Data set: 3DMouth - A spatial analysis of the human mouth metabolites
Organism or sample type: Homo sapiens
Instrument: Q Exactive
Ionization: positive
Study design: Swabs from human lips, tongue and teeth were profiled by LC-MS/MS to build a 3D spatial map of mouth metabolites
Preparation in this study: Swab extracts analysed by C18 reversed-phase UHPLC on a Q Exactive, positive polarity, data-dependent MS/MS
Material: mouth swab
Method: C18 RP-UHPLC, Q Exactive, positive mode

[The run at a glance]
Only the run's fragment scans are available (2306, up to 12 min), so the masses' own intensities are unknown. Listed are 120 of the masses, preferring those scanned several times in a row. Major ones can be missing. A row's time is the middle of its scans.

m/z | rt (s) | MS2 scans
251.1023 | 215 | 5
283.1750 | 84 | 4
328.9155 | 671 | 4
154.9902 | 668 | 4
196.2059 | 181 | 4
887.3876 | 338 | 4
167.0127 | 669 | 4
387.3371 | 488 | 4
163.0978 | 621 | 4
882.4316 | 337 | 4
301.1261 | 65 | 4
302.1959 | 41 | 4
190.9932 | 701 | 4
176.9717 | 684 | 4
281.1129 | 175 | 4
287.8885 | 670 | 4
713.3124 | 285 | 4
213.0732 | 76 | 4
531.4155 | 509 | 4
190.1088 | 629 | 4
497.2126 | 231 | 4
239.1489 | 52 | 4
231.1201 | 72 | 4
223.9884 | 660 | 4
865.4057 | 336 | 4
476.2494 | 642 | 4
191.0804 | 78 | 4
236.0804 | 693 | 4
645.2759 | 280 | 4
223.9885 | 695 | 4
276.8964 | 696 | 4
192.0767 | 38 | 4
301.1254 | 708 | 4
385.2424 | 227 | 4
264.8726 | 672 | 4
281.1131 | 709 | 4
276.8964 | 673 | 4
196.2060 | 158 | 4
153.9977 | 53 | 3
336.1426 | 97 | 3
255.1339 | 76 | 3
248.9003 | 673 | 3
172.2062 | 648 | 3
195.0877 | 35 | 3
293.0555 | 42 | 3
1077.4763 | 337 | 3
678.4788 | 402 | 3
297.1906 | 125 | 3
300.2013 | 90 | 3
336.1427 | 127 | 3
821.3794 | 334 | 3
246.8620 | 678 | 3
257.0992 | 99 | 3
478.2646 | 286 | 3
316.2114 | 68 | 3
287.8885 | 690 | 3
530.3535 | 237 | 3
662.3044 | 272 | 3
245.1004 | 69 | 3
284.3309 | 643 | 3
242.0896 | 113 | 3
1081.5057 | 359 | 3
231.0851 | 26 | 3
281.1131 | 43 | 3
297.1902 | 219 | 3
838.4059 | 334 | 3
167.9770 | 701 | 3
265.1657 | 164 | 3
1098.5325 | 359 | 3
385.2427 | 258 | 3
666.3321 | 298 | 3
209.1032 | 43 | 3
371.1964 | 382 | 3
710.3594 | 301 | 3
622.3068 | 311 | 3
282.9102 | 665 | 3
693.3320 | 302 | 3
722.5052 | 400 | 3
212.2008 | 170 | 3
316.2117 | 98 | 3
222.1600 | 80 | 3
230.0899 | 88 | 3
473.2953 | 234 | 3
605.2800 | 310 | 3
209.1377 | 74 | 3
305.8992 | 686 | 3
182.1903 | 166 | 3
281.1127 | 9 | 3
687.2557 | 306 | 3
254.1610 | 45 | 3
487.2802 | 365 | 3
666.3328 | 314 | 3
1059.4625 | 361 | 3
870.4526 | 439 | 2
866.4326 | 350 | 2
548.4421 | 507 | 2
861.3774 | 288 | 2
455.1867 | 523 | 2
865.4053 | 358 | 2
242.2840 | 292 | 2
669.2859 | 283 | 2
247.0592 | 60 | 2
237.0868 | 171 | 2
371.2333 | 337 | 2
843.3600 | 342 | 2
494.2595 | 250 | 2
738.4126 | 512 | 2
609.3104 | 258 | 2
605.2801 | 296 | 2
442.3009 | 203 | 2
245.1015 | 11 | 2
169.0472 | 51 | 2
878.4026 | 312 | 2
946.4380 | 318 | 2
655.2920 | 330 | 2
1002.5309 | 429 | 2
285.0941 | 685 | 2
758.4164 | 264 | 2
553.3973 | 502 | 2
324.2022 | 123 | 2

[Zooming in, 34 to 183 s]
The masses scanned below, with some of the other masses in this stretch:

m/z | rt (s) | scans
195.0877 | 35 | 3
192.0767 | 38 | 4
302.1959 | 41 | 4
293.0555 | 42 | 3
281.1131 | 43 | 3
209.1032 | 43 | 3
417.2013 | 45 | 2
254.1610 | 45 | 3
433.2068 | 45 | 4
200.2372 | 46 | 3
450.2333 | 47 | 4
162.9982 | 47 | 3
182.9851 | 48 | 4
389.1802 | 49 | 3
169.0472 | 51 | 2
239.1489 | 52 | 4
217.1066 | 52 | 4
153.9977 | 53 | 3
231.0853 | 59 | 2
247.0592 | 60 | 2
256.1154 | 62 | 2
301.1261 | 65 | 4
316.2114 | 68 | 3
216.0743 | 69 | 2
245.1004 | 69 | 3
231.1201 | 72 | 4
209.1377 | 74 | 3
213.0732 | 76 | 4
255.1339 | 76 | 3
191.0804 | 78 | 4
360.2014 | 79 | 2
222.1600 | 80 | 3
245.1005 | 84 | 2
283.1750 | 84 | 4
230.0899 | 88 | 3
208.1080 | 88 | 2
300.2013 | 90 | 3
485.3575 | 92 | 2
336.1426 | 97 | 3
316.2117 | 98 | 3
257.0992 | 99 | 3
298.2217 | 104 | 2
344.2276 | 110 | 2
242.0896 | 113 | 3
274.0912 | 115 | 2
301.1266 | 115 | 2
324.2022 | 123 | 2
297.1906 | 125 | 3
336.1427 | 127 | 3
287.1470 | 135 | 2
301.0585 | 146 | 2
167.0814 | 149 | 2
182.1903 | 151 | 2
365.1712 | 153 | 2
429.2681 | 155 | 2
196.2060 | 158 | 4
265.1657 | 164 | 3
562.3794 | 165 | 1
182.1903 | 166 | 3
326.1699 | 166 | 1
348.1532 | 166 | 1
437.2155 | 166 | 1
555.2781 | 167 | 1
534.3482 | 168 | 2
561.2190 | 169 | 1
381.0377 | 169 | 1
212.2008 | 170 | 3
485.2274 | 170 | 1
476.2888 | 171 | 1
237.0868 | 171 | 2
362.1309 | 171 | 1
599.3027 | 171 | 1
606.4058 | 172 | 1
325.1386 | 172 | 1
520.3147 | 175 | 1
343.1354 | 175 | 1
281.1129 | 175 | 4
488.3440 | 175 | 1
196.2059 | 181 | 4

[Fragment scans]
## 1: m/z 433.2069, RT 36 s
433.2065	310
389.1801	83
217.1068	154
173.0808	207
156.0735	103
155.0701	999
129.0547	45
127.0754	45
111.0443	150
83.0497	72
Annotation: [M+H]+ of C20H32O10; best candidate, uncertain: 1,4,7,14,17,20-hexaoxacyclohexacosane-8,13,21,26-tetrone, O=C1CCCCC(=O)OCCOCCOC(=O)CCCCC(=O)OCCOCCO1. Estimated probability 0.67. Class: Carboxylic acids and derivatives.
Annotated peaks:
- 83.0497 C5H7O+
- 111.0443 C6H7O2+
- 127.0754 C7H11O2+
- 129.0547 C6H9O3+
- 173.0808 C8H13O4+
- 217.1068 C10H17O5+
- 389.1801 C18H29O9+ (C2H4O lost)
- 433.2065 C20H33O10+ (precursor)
Structure candidates for C20H32O10 [M+H]+, most likely first:
- 1,4,7,14,17,20-hexaoxacyclohexacosane-8,13,21,26-tetrone, O=C1CCCCC(=O)OCCOCCOC(=O)CCCCC(=O)OCCOCCO1: 67%
- none of these: 33%

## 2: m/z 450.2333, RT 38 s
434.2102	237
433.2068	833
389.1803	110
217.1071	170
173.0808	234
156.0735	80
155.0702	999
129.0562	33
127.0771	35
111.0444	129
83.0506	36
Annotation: Likely 1,4,7,14,17,20-hexaoxacyclohexacosane-8,13,21,26-tetrone, O=C1CCCCC(=O)OCCOCCOC(=O)CCCCC(=O)OCCOCCO1 (C20H32O10, [M+NH4]+). Estimated probability 0.74. Class: Carboxylic acids and derivatives.
Annotated peaks:
- 111.0444 C6H7O2+
- 173.0808 C8H13O4+
- 217.1071 C10H17O5+
- 389.1803 C18H29O9+ (C2H7NO lost)
- 433.2068 C20H33O10+ (NH3 lost)
Structure candidates for C20H32O10 [M+NH4]+, most likely first:
- 1,4,7,14,17,20-hexaoxacyclohexacosane-8,13,21,26-tetrone, O=C1CCCCC(=O)OCCOCCOC(=O)CCCCC(=O)OCCOCCO1: 74%
- none of these: 26%

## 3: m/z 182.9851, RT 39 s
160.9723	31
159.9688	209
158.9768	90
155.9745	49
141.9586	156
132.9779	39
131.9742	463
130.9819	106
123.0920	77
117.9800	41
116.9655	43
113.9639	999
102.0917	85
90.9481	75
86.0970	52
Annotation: Reads as inorganic or metal-containing ion. Estimated probability 0.80.

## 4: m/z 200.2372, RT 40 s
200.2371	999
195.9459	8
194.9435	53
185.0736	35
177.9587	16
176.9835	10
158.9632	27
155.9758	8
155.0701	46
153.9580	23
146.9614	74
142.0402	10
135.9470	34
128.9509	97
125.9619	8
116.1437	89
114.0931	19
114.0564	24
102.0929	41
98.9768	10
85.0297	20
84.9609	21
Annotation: The ion is C13H30N+. This scan alone may not settle the call.

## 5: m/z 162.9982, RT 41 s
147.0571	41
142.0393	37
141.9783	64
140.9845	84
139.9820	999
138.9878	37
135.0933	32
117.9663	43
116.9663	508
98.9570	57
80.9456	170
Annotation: Reads as inorganic or metal-containing ion. Estimated probability 0.80.

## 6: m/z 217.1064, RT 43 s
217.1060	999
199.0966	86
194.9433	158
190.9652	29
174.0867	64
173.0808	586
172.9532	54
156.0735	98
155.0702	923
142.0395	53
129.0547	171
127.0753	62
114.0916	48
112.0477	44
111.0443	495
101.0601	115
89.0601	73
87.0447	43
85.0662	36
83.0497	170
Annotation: [M+H]+ of C10H16O5; best candidate, uncertain: Lactone G (AA-DEG), O=C1CCCCC(=O)OCCOCCO1. Estimated probability 0.63.
Annotated peaks:
- 83.0497 C5H7O+ (C5H10O4 lost)
- 87.0447 C4H7O2+ (C6H10O3 lost)
- 89.0601 C4H9O2+ (C6H8O3 lost)
- 101.0601 C5H9O2+ (C5H8O3 lost)
- 111.0443 C6H7O2+ (C4H10O3 lost)
- 127.0753 C7H11O2+ (C3H6O3 lost)
- 129.0547 C6H9O3+ (C4H8O2 lost)
- 173.0808 C8H13O4+ (C2H4O lost)
- 199.0966 C10H15O4+ (H2O lost)
- 217.1060 C10H17O5+ (precursor)
Structure candidates for C10H16O5 [M+H]+, most likely first:
- Lactone G (AA-DEG), O=C1CCCCC(=O)OCCOCCO1: 63%
- none of these: 37%

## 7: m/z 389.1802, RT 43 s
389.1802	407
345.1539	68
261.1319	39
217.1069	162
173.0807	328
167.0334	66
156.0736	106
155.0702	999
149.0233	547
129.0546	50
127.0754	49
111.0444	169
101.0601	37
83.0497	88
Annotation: [M+H]+ of C18H28O9; best candidate, uncertain: 1,4,7,14,17-pentaoxacyclotricosane-8,13,18,23-tetrone, O=C1CCCCC(=O)OCCOC(=O)CCCCC(=O)OCCOCCO1. Estimated probability 0.65.
Annotated peaks:
- 83.0497 C5H7O+
- 111.0444 C6H7O2+
- 127.0754 C7H11O2+
- 129.0546 C6H9O3+
- 149.0233 C8H5O3+
- 167.0334 C8H7O4+
- 173.0807 C8H13O4+
- 217.1069 C10H17O5+ (C8H12O4 lost)
- 345.1539 C16H25O8+ (C2H4O lost)
- 389.1802 C18H29O9+ (precursor)
Structure candidates for C18H28O9 [M+H]+, most likely first:
- 1,4,7,14,17-pentaoxacyclotricosane-8,13,18,23-tetrone, O=C1CCCCC(=O)OCCOC(=O)CCCCC(=O)OCCOCCO1: 65%
- none of these: 35%

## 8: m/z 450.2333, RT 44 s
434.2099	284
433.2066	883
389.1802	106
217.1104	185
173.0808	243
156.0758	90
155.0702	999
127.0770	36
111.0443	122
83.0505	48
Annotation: Likely 1,4,7,14,17,20-hexaoxacyclohexacosane-8,13,21,26-tetrone, O=C1CCCCC(=O)OCCOCCOC(=O)CCCCC(=O)OCCOCCO1 (C20H32O10, [M+NH4]+). Estimated probability 0.74.
Annotated peaks:
- 83.0505 C5H7O+
- 111.0443 C6H7O2+
- 173.0808 C8H13O4+
- 217.1104 C13H15NO2+•
- 389.1802 C18H29O9+ (C2H7NO lost)
- 433.2066 C20H33O10+ (NH3 lost)
Structure candidates for C20H32O10 [M+NH4]+, most likely first:
- 1,4,7,14,17,20-hexaoxacyclohexacosane-8,13,21,26-tetrone, O=C1CCCCC(=O)OCCOCCOC(=O)CCCCC(=O)OCCOCCO1: 74%
- none of these: 26%

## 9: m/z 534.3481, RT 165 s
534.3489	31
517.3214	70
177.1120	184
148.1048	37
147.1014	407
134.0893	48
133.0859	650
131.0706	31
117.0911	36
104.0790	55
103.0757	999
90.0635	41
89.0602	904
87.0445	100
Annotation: Likely COCCOCCOCCOCCOCCOCCOCCOCCOCCOCCOCCO (C23H48O12, [M+NH4]+). Estimated probability 0.77. Class: Organooxygen compounds.
Annotated peaks:
- 87.0445 C4H7O2+
- 89.0602 C4H9O2+
- 103.0757 C5H11O2+ (*CCOCCOC)
- 147.1014 C7H15O3+ (*CCOCCOCCOC)
- 177.1120 C8H17O4+
- 517.3214 C23H49O12+ (NH3 lost)
- 534.3489 C23H52NO12+ (precursor)
Structure candidates for C23H48O12 [M+NH4]+, most likely first:
- COCCOCCOCCOCCOCCOCCOCCOCCOCCOCCOCCO: 77%
- none of these: 23%

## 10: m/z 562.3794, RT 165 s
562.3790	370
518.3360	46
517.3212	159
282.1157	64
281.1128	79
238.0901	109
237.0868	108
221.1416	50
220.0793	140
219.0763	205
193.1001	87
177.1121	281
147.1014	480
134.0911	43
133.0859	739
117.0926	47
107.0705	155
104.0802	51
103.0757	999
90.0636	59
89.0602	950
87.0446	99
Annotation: Ion formula probably C25H56NO12+. Estimated probability 0.70.
Annotated peaks:
- 87.0446 C4H7O2+
- 89.0602 C4H9O2+
- 103.0757 C5H11O2+
- 107.0705 C4H11O3+
- 147.1014 C7H15O3+
- 177.1121 C8H17O4+
- 517.3212 C23H49O12+ (C2H7N lost)
- 562.3790 C25H56NO12+ (precursor)

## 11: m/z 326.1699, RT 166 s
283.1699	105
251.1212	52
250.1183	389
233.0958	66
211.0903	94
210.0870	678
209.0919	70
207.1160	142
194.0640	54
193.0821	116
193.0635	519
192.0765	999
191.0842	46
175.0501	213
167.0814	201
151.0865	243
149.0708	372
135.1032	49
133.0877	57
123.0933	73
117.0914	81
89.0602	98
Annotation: Ion formula probably C15H24N3O5+. Estimated probability 0.65.
Annotated peaks:
- 89.0602 C4H9O2+
- 117.0914 C6H13O2+
- 149.0708 C8H9N2O+ (C7H15NO4 lost)
- 151.0865 C8H11N2O+ (C7H13NO4 lost)
- 167.0814 C8H11N2O2+ (C7H13NO3 lost)
- 175.0501 C9H7N2O2+
- 192.0765 C9H10N3O2+ (C6H14O3 lost)
- 193.0635 C12H7N3+•
- 209.0919 C10H13N2O3+ (C5H11NO2 lost)
- 210.0870 C9H12N3O3+ (C6H12O2 lost)
- 250.1183 C12H16N3O3+ (C3H8O2 lost)

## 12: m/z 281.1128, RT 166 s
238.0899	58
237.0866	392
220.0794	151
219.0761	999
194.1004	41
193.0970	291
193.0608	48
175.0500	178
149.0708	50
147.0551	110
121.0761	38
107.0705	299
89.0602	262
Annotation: Ranked ion formulas (unconfirmed): C13H17N2O5+ 0.81. The first would be C13H16N2O5 as [M+H]+. Assuming C13H17N2O5+: fragment formulas: 237.0866 C11H13N2O4+, 219.0761 C11H11N2O3+, 193.0970 C10H13N2O2+, 193.0608 C9H9N2O3+, 175.0500 C9H7N2O2+, 149.0708 C8H9N2O+, 147.0551 C8H7N2O+, 107.0705 C4H11O3+, 89.0602 C4H9O2+.

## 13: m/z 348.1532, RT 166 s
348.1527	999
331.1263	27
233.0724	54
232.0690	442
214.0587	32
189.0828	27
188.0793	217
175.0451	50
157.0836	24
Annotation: Ranked ion formulas (unconfirmed): C15H23N3NaO5+ 0.13.

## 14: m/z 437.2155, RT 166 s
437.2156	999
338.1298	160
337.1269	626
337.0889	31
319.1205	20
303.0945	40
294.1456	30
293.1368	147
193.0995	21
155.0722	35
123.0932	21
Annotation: Likely formula C22H30N4O4 ([M+Na]+, ion C22H30N4NaO4+). Estimated probability 0.73.
Annotated peaks:
- 293.1368 C15H18N4NaO+ (C7H12O3 lost)
- 337.0889 C15H14N4NaO4+ (C7H16 lost)
- 337.1269 C16H18N4NaO3+ (C6H12O lost)
- 437.2156 C22H30N4NaO4+ (precursor)

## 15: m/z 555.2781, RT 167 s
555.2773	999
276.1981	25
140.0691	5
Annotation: Appears at about the same time as scan 9, and together they fit one molecule, C23H48O12, as [M+NH4]+ there and [M+K]+ here. So this ion is probably C23H48KO12+.

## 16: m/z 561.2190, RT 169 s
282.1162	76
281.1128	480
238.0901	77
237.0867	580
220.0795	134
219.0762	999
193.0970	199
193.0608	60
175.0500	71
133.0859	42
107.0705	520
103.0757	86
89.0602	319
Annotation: Low-mass fragments fit 107.0705 C4H11O3+, 89.0602 C4H9O2+. Commonly read as 89.0602 (polyethylene glycol unit), though other structures fit.

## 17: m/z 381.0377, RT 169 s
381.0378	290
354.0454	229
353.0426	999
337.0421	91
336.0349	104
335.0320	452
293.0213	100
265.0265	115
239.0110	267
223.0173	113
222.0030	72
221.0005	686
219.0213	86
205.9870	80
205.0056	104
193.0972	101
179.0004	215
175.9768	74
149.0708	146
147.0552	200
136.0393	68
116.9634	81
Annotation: Reads as metal adduct ion. Estimated probability 0.66.

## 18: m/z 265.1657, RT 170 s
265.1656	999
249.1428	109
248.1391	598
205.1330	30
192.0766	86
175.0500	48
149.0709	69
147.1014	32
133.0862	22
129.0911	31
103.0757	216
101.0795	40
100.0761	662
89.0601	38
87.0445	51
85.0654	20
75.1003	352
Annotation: Likely formula C13H20N4O2 ([M+H]+, ion C13H21N4O2+). Estimated probability 0.89.
Annotated peaks:
- 87.0445 C4H7O2+ (C9H14N4 lost)
- 100.0761 C5H10NO+ (C8H11N3O lost)
- 103.0757 C5H11O2+ (C8H10N4 lost)
- 129.0911 C7H13O2+ (C6H8N4 lost)
- 149.0709 C8H9N2O+ (C5H12N2O lost)
- 192.0766 C9H10N3O2+ (C4H11N lost)
- 205.1330 C12H17N2O+ (CH4N2O lost)
- 248.1391 C13H18N3O2+ (NH3 lost)
- 265.1656 C13H21N4O2+ (precursor)

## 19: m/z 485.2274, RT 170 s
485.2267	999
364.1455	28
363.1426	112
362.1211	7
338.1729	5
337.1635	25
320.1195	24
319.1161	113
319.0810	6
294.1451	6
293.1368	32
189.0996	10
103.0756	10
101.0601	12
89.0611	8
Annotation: Likely formula C25H30N6O3 ([M+Na]+, ion C25H30N6NaO3+). Estimated probability 0.78.
Annotated peaks:
- 101.0601 C5H9O2+
- 103.0756 C5H11O2+
- 319.1161 C16H16N4NaO2+ (C9H14N2O lost)
- 337.1635 C17H22N4NaO2+ (C8H8N2O lost)
- 338.1729 C19H25NNaO3+ (C6H5N5 lost)
- 362.1211 C17H17N5NaO3+ (C8H13N lost)
- 363.1426 C18H20N4NaO3+ (C7H10N2 lost)
- 485.2267 C25H30N6NaO3+ (precursor)

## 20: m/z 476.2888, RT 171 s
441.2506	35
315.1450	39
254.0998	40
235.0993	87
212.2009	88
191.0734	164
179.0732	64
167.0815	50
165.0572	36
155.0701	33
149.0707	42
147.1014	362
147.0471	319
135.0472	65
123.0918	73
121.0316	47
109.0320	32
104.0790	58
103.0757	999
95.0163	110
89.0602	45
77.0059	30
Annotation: Ion formula probably C20H46NO9S+. Estimated probability 0.69.
Annotated peaks:
- 89.0602 C4H9O2+
- 95.0163 C2H7O2S+
- 103.0757 C5H11O2+
- 121.0316 C4H9O2S+
- 135.0472 C5H11O2S+
- 147.0471 C6H11O2S+
- 147.1014 C7H15O3+
- 179.0732 C7H15O3S+
- 191.0734 C8H15O3S+
- 212.2009 C13H26NO+
- 235.0993 C10H19O4S+

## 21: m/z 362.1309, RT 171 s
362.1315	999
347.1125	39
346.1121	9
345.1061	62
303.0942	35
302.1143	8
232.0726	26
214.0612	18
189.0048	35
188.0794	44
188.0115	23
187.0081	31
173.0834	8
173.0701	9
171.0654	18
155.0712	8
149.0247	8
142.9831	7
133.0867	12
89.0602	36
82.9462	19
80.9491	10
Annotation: Losses from the precursor: NH3 to 345.1061. Low-mass fragments fit 89.0602 C4H9O2+. Commonly read as 89.0602 (polyethylene glycol unit), though other structures fit.

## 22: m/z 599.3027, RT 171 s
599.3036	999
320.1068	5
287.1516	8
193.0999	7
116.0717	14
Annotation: Ion formula probably C25H52KO13+. This ion alone may not settle the call.

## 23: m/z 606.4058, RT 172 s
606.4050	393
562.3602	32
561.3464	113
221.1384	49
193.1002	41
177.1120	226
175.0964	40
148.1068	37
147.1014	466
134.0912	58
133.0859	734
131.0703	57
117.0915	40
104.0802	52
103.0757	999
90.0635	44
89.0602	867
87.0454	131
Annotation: Likely formula C27H56O13 ([M+NH4]+, ion C27H60NO13+). Estimated probability 0.73. Class: Organooxygen compounds.
Annotated peaks:
- 87.0454 C4H7O2+
- 89.0602 C4H9O2+
- 103.0757 C5H11O2+
- 117.0915 C6H13O2+
- 131.0703 C6H11O3+
- 147.1014 C7H15O3+
- 177.1120 C8H17O4+
- 193.1002 C15H13+
- 221.1384 C10H21O5+
- 561.3464 C25H53O13+ (C2H7N lost)
- 606.4050 C27H60NO13+ (precursor)
Structure candidates for C27H56O13 [M+NH4]+, most likely first:
- CCOCCOCCOCCOCCOCCOCCOCCOCCOCCOCCOCCOCCOC: 40%
- CCCOCCOCCOCCOCCOCCOCCOCCOCCOCCOCCOCCOCCO: 6%
- none of these: 54%

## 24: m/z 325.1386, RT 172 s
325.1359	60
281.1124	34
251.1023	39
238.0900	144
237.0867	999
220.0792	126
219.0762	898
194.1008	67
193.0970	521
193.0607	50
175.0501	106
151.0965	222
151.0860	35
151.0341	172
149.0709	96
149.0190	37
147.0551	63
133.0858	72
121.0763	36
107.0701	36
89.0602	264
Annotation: Ion formula probably C15H21N2O6+. The call may need more than this one scan. Estimated probability 0.58.
Annotated peaks:
- 89.0602 C4H9O2+
- 147.0551 C8H7N2O+ (C7H14O5 lost)
- 149.0709 C8H9N2O+ (C7H12O5 lost)
- 151.0341 C3H7N2O5+ (C12H14O lost)
- 151.0965 C6H15O4+ (C9H6N2O2 lost)
- 175.0501 C9H7N2O2+ (C6H14O4 lost)
- 193.0607 C9H9N2O3+ (C6H12O3 lost)
- 193.0970 C10H13N2O2+ (C5H8O4 lost)
- 219.0762 C11H11N2O3+ (C4H10O3 lost)
- 237.0867 C11H13N2O4+ (C4H8O2 lost)
Structure candidates for C15H20N2O6 [M+H]+, most likely first:
- Quinoxalinedione + 2Methyl +, Cc1cc2[nH]c(=O)c(=O)n(CC(O)C(O)C(O)CO)c2cc1C: 40%
- none of these: 60%

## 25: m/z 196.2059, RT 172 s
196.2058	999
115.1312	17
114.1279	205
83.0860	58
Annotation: Likely N,N-Dicyclohexylmethylamine, CN(C1CCCCC1)C1CCCCC1 (C13H25N, [M+H]+). Estimated probability 0.88. Class: Organonitrogen compounds.
Annotated peaks:
- 83.0860 C6H11+ (*C1CCCCC1)
- 114.1279 C7H16N+ (*N(C)C1CCCCC1)
- 196.2058 C13H26N+ (precursor)
Structure candidates for C13H25N [M+H]+, most likely first:
- N,N-Dicyclohexylmethylamine, CN(C1CCCCC1)C1CCCCC1: 88%
- N-hept-6-enylcyclohexanamine, C=CCCCCCNC1CCCCC1: 5%
- none of these: 7%

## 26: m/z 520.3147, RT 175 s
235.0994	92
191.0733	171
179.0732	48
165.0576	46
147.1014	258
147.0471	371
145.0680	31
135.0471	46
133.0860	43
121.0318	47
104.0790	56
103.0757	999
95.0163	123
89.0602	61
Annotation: Ion formula probably C22H50NO10S+. Estimated probability 0.85.
Annotated peaks:
- 89.0602 C4H9O2+
- 95.0163 C2H7O2S+
- 103.0757 C5H11O2+
- 121.0318 C4H9O2S+
- 135.0471 C5H11O2S+
- 147.0471 C6H11O2S+
- 147.1014 C7H15O3+
- 179.0732 C7H15O3S+
- 191.0733 C8H15O3S+
- 235.0994 C10H19O4S+

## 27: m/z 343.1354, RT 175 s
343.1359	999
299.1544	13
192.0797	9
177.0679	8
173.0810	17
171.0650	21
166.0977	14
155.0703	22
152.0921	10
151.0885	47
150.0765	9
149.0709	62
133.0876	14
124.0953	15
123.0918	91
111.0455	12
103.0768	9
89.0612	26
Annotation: Low-mass fragments fit 123.0918 C7H11N2+, 111.0455 C6H7O2+.

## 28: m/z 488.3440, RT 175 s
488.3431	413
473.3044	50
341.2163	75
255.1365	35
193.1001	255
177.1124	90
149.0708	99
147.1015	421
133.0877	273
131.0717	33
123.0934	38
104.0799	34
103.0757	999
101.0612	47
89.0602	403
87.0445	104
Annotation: Ion formula probably C22H50NO10+. Estimated probability 0.89. Class: Organooxygen compounds. This scan alone may not settle the call.
Annotated peaks:
- 87.0445 C4H7O2+
- 89.0602 C4H9O2+
- 103.0757 C5H11O2+
- 147.1015 C7H15O3+
- 177.1124 C8H17O4+
- 341.2163 C15H33O8+ (C7H17NO2 lost)
- 488.3431 C22H50NO10+ (precursor)

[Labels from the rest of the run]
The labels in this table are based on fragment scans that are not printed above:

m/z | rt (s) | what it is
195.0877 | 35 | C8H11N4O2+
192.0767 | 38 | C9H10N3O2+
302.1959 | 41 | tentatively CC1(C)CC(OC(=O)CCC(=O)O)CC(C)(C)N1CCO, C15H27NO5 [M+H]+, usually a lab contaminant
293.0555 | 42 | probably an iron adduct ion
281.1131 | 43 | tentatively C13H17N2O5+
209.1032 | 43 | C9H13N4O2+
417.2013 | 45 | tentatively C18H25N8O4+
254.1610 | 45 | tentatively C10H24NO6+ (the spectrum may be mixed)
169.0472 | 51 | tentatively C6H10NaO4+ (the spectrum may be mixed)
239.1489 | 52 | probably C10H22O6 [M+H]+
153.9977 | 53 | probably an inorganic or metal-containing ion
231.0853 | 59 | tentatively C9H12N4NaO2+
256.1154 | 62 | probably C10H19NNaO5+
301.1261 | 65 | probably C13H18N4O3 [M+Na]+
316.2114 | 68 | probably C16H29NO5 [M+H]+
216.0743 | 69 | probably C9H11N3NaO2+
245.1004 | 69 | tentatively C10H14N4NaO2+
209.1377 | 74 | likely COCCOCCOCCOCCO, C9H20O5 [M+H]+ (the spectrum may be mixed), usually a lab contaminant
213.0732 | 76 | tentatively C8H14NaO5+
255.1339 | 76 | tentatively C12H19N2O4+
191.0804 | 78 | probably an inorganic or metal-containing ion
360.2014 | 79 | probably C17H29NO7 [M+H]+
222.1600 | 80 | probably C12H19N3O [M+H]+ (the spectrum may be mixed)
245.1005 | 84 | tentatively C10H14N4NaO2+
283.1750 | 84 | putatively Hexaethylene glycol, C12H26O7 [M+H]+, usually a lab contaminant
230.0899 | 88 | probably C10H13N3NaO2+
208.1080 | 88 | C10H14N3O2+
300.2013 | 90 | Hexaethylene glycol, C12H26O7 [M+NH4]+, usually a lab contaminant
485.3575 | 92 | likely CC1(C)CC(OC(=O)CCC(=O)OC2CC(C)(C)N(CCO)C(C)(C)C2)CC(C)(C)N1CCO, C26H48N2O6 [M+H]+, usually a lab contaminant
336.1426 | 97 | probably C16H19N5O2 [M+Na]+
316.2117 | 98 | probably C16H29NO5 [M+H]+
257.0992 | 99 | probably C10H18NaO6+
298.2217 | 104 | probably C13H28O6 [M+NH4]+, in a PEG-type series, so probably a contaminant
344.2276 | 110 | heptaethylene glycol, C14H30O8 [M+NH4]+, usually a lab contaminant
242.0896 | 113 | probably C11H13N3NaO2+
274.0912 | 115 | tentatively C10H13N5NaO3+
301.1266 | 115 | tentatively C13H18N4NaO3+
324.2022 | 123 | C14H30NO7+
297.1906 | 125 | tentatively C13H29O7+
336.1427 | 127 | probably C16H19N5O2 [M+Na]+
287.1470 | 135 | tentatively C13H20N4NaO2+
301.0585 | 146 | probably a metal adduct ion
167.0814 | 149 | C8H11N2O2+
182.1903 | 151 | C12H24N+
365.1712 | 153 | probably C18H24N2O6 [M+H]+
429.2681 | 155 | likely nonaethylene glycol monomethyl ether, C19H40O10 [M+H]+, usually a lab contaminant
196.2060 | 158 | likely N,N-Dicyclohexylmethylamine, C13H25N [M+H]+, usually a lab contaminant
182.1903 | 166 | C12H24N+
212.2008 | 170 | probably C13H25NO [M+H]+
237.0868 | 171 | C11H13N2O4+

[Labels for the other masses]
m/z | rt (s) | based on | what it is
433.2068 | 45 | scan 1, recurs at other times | tentatively 1,4,7,14,17,20-hexaoxacyclohexacosane-8,13,21,26-tetrone, C20H32O10 [M+H]+, usually a lab contaminant (perhaps background, or a peak's tail)
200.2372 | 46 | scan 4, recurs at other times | probably C13H30N+ (perhaps background, or a peak's tail)
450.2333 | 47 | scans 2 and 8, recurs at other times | likely 1,4,7,14,17,20-hexaoxacyclohexacosane-8,13,21,26-tetrone, C20H32O10 [M+NH4]+, usually a lab contaminant (perhaps background, or a peak's tail)
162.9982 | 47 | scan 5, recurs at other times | probably an inorganic or metal-containing ion (perhaps background, or a peak's tail)
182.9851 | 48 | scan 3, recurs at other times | probably an inorganic or metal-containing ion (perhaps background, or a peak's tail)
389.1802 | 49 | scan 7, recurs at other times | tentatively 1,4,7,14,17-pentaoxacyclotricosane-8,13,18,23-tetrone, C18H28O9 [M+H]+, usually a lab contaminant (perhaps background, or a peak's tail)
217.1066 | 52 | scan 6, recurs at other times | tentatively Lactone G (AA-DEG), C10H16O5 [M+H]+, usually a lab contaminant (perhaps background, or a peak's tail)
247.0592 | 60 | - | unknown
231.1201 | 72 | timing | probably [M+Na]+ of the molecule that gives 209.1377 (likely COCCOCCOCCOCCO), usually a lab contaminant
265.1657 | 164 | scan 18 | probably C13H20N4O2 [M+H]+
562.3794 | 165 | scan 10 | tentatively C25H56NO12+, in a PEG-type series, so probably a contaminant
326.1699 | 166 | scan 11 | tentatively C15H24N3O5+
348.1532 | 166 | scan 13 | unknown
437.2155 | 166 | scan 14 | probably C22H30N4O4 [M+Na]+
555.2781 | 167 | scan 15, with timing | probably [M+K]+ of the molecule that gives 534.3482 (likely COCCOCCOCCOCCOCCOCCOCCOCCOCCOCCOCCO), usually a lab contaminant
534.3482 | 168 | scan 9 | likely COCCOCCOCCOCCOCCOCCOCCOCCOCCOCCOCCO, C23H48O12 [M+NH4]+, usually a lab contaminant
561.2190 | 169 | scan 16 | unknown
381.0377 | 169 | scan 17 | probably a metal adduct ion
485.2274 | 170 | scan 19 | probably C25H30N6O3 [M+Na]+
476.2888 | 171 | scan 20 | tentatively C20H46NO9S+
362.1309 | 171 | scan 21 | unknown
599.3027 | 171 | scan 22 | tentatively C25H52KO13+
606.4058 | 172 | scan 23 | probably C27H56O13 [M+NH4]+, in a PEG-type series, so probably a contaminant
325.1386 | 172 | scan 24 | tentatively C15H21N2O6+
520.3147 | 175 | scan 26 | tentatively C22H50NO10S+
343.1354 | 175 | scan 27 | unknown
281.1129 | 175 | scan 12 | unknown
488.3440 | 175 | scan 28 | tentatively C22H50NO10+
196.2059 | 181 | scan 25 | likely N,N-Dicyclohexylmethylamine, C13H25N [M+H]+, usually a lab contaminant

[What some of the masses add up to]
- At 74 s, 2 masses probably come from one molecule, likely COCCOCCOCCOCCO (C9H20O5), usually a lab contaminant: 209.1377 [M+H]+ and 231.1201 [M+Na]+.
- At 168 s, 2 masses probably come from one molecule, likely COCCOCCOCCOCCOCCOCCOCCOCCOCCOCCOCCO (C23H48O12), usually a lab contaminant: 534.3482 [M+NH4]+ and 555.2781 [M+K]+.